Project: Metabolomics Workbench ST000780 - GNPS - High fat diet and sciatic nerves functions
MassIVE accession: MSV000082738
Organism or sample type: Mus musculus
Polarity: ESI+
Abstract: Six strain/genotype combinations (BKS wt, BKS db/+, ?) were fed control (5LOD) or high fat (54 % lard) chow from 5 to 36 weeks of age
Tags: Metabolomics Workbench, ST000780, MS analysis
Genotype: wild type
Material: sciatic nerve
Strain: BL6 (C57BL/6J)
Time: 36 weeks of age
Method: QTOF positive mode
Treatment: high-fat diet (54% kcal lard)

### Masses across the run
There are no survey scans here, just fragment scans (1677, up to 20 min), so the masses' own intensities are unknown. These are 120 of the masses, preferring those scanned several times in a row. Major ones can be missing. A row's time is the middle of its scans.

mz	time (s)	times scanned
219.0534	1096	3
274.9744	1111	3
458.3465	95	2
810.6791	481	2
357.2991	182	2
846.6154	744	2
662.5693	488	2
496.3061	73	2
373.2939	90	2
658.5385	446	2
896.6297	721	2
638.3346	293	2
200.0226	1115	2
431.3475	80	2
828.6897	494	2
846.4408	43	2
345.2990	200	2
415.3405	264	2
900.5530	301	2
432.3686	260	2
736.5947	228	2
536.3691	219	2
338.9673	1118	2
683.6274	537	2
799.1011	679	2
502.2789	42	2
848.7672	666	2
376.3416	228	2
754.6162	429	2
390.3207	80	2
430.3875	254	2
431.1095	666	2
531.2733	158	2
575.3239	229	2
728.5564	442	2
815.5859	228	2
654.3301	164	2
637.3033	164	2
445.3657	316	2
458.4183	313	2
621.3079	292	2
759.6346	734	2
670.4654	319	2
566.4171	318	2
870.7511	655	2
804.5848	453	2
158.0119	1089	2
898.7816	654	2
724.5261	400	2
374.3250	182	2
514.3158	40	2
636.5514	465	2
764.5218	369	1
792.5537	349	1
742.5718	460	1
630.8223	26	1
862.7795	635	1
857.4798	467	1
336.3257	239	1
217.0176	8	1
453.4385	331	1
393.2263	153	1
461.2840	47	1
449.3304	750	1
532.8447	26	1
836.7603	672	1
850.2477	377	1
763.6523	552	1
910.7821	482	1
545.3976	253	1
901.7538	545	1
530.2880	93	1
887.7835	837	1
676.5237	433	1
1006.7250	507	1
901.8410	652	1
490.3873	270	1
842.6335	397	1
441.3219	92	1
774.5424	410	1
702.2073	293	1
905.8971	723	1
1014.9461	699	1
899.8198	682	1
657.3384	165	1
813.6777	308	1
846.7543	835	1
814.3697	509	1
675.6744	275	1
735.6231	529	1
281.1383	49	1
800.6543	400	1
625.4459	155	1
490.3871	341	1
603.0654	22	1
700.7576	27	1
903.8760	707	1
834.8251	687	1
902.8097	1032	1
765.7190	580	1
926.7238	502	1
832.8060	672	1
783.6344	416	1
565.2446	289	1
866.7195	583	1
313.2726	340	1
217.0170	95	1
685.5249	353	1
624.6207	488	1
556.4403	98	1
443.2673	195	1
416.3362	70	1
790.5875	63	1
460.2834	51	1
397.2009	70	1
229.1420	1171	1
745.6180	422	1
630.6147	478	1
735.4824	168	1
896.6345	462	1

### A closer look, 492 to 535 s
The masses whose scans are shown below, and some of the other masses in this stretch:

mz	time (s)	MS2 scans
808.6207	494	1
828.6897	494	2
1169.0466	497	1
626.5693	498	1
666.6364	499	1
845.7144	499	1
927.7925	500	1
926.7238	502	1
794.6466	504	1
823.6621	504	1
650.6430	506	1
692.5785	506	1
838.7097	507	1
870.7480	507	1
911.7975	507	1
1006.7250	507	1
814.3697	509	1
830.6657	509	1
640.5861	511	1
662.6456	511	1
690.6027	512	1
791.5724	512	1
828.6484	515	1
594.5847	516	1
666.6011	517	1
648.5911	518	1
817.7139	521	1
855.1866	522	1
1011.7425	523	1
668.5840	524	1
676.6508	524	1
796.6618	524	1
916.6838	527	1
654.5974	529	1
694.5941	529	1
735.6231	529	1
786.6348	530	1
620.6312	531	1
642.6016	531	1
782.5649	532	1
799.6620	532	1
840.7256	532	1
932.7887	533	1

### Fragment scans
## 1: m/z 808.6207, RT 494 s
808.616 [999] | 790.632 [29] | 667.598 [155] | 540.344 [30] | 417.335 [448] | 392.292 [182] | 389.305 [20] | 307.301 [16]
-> Level 3: C47H86NO7P | [M+H]+ | PE O-42:5 or isomer. Only the total of carbons and double bonds is known.
Peak assignments: 307.301 = C21H39O+; 392.292 = C20H43NO4P+; 417.335 = C27H45O3+; 808.616 = C47H87NO7P+ precursor

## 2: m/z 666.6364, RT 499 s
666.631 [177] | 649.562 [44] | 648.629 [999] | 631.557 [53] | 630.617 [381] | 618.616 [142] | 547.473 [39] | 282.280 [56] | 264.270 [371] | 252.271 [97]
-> The ion is C42H84NO4+.
Peak assignments: 252.271 = C17H34N+; 264.270 = C18H34N+; 282.280 = C18H36NO+; 618.616 = C41H80NO2+ loss of CH4O2; 630.617 = C42H80NO2+ loss of 2 H2O; 648.629 = C42H82NO3+ loss of H2O

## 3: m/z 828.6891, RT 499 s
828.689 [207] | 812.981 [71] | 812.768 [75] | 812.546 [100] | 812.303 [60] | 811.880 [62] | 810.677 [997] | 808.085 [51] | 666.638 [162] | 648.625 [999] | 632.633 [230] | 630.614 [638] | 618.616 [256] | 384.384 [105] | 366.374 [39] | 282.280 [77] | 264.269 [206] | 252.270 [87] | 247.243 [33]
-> The ion is C48H94NO9+.
Peak assignments: 252.270 = C17H34N+; 264.269 = C18H34N+; 282.280 = C18H36NO+; 384.384 = C24H50NO2+; 618.616 = C41H80NO2+; 630.614 = C46H78+•; 632.633 = C42H82NO2+; 648.625 = C46H80O+•; 666.638 = C42H84NO4+; 828.689 = C48H94NO9+ precursor

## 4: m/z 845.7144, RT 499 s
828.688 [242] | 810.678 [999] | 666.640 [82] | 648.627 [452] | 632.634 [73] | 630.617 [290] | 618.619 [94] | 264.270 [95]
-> Likely formula C48H93NO9 ([M+NH4]+, ion C48H97N2O9+).
Peak assignments: 264.270 = C18H34N+; 618.619 = C41H80NO2+; 632.634 = C42H82NO2+; 648.627 = C42H82NO3+; 666.640 = C42H84NO4+; 810.678 = C48H92NO8+ loss of H2O + NH3

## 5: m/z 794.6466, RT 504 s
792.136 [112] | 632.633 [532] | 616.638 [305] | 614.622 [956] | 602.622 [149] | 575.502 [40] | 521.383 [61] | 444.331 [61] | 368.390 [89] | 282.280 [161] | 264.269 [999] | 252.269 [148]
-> HexCer 18:1;O2/23:2, C47H87NO8, [M+H]+; hexosylceramide by its class-specific fragments.
Peak assignments: 252.269 = C17H34N+; 264.269 = C18H34N+; 282.280 = C18H36NO+; 368.390 = C24H50NO+; 444.331 = C24H46NO6+; 521.383 = C31H53O6+; 602.622 = C41H80NO+; 614.622 = C42H80NO+; 616.638 = C42H82NO+; 632.633 = C42H82NO2+

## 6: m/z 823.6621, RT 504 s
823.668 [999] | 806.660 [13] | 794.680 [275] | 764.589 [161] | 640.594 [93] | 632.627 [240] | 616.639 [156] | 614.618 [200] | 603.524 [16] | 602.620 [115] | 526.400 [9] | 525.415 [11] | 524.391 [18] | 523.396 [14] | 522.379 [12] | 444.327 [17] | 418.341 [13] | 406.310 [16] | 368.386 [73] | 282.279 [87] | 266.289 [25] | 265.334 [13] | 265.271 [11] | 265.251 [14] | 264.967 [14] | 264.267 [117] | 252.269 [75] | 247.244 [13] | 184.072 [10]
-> Ion formula probably C46H93N2NaO6P+. A better scan would help confirm this.
Peak assignments: 247.244 = C18H31+; 252.269 = C17H34N+; 265.251 = C16H34NaO+; 282.279 = C18H36NO+; 602.620 = C39H81NNaO+; 614.618 = C40H81NNaO+; 823.668 = C46H93N2NaO6P+ precursor

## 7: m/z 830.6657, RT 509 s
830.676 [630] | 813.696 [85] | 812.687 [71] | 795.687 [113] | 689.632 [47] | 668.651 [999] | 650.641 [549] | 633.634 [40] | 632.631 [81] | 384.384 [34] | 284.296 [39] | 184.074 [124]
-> The ion is C47H93NO8P+.
Peak assignments: 184.074 = C5H15NO4P+

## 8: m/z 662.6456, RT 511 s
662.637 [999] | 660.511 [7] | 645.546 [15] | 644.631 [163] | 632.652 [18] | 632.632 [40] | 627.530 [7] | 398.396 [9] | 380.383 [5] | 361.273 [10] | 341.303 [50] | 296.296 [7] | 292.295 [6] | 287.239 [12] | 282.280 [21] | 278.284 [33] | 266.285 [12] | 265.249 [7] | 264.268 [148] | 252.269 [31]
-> The fragments point to ceramide: Cer 18:1;O2/25:1, C43H83NO3, [M+H]+.
Peak assignments: 252.269 = C17H34N+; 264.268 = C18H34N+; 266.285 = C18H36N+; 278.284 = C19H36N+; 282.280 = C18H36NO+; 287.239 = C20H31O+; 296.296 = C19H38NO+; 632.632 = C42H82NO2+ loss of CH2O; 644.631 = C43H82NO2+ loss of H2O

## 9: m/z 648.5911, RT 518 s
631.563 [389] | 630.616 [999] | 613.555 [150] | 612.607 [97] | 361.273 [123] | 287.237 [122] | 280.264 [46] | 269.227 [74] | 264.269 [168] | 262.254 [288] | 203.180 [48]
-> The ion is C41H78NO4+.

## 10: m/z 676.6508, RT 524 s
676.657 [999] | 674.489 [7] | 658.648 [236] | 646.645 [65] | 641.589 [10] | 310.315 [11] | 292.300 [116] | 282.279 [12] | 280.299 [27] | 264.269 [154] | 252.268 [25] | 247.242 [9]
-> Tentatively the lipid Cer 44:2;O2 (C44H85NO3, [M+H]+).
Peak assignments: 252.268 = C17H34N+; 264.269 = C18H34N+; 280.299 = C19H38N+; 282.279 = C18H36NO+; 292.300 = C20H38N+; 658.648 = C44H84NO2+ loss of H2O; 676.657 = C44H86NO3+ precursor

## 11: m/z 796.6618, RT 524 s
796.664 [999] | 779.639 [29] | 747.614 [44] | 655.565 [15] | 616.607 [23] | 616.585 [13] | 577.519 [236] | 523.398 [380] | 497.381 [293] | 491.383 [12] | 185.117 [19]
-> Likely formula C47H86O8 ([M+NH4]+, ion C47H90NO8+).
Peak assignments: 185.117 = C10H17O3+; 523.398 = C31H55O6+; 577.519 = C37H69O4+; 616.607 = C41H78NO2+; 747.614 = C46H83O7+; 779.639 = C47H87O8+ loss of NH3; 796.664 = C47H90NO8+ precursor
Ranked candidates for C47H86O8 [M+NH4]+: CCCCCCCCC=CCCCCCCCC(=O)OCC(COC(=O)CCCCCCCCCCCCCCC)OC(=O)CCCCCCCC(=O)OC (in silico), p=10%; CCCCCCCCC=CCCCCCCCC(=O)OC(COC(=O)CCCCCCCCCCCCCCC)COC(=O)CCCCCCCC(=O)OC (in silico), p=8%; none of these, p=82%

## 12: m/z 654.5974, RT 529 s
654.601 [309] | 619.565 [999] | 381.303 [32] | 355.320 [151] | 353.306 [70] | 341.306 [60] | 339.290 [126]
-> Likely formula C40H76O5 ([M+NH4]+, ion C40H80NO5+).
Peak assignments: 339.290 = C21H39O3+; 341.306 = C21H41O3+; 353.306 = C22H41O3+; 355.320 = C22H43O3+; 619.565 = C40H75O4+ loss of H2O + NH3; 654.601 = C40H80NO5+ precursor

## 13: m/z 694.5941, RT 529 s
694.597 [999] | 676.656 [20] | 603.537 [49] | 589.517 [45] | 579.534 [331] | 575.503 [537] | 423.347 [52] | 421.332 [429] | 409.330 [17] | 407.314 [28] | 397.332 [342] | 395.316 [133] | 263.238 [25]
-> Likely formula C42H76O6 ([M+NH4]+, ion C42H80NO6+). Likely class: Glycerolipids.
Peak assignments: 263.238 = C18H31O+; 395.316 = C24H43O4+; 397.332 = C24H45O4+; 407.314 = C25H43O4+; 421.332 = C26H45O4+; 423.347 = C26H47O4+; 575.503 = C37H67O4+; 579.534 = C37H71O4+; 589.517 = C38H69O4+; 603.537 = C39H71O4+ loss of C3H9NO2; 694.597 = C42H80NO6+ precursor

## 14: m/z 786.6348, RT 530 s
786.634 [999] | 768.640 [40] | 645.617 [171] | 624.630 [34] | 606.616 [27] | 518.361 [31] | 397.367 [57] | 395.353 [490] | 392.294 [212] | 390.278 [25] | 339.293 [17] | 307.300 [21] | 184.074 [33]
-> The ion is C45H89NO7P+. Likely class: Glycerophospholipids.
Peak assignments: 184.074 = C5H15NO4P+; 307.300 = C21H39O+; 395.353 = C25H47O3+; 397.367 = C25H49O3+; 518.361 = C27H53NO6P+; 624.630 = C40H82NO3+; 645.617 = C43H81O3+; 786.634 = C45H89NO7P+ precursor

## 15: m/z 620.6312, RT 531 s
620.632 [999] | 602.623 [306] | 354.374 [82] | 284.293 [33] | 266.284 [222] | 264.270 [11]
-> The ion is C41H82NO2+.
Peak assignments: 266.284 = C18H36N+; 354.374 = C23H48NO+; 602.623 = C41H80NO+ loss of H2O; 620.632 = C41H82NO2+ precursor

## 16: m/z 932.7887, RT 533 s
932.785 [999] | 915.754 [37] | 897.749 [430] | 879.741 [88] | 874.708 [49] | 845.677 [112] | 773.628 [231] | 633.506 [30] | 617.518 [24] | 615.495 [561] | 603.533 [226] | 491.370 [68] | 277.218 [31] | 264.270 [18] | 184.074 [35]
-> Formula only (level 4): ion C57H106NO8+; adduct uncertain.
Peak assignments: 277.218 = C18H29O2+; 491.370 = C37H47+; 603.533 = C39H71O4+; 617.518 = C39H69O5+; 633.506 = C39H69O6+; 773.628 = C48H85O7+; 879.741 = C57H99O6+ loss of 2 H2O + NH3; 932.785 = C57H106NO8+ precursor

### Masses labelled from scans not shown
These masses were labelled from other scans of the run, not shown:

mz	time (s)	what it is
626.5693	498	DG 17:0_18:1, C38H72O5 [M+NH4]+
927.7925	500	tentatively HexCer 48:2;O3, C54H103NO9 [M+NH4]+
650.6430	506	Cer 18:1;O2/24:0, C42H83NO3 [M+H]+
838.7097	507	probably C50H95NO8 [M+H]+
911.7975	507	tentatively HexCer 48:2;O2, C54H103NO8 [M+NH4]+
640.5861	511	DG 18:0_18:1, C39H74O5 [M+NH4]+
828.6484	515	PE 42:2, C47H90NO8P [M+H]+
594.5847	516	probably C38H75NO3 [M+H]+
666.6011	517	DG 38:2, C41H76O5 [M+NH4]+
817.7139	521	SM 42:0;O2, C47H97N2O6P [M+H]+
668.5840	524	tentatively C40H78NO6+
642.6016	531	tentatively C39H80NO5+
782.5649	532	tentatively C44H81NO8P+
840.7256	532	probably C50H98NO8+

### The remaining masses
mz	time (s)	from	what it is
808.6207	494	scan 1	tentatively PE O-42:5 or an isomer, C47H86NO7P [M+H]+
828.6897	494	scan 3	C48H94NO9+
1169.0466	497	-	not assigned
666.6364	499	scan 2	C42H84NO4+
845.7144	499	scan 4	probably C48H93NO9 [M+NH4]+
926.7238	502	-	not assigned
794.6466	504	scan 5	HexCer 18:1;O2/23:2, C47H87NO8 [M+H]+
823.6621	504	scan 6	tentatively C46H93N2NaO6P+
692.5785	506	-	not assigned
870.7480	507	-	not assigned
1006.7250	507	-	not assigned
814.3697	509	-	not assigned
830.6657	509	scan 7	C47H93NO8P+
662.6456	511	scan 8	Cer 18:1;O2/25:1, C43H83NO3 [M+H]+
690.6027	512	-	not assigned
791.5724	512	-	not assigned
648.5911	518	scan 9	probably C41H78NO4+
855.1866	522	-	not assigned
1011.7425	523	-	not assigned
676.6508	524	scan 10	tentatively Cer 44:2;O2, C44H85NO3 [M+H]+
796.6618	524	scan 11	probably C47H86O8 [M+NH4]+
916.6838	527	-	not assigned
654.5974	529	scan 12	probably C40H76O5 [M+NH4]+
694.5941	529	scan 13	probably C42H76O6 [M+NH4]+
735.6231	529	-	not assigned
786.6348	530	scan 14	C45H89NO7P+
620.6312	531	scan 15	C41H82NO2+
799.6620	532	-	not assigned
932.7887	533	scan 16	C57H106NO8+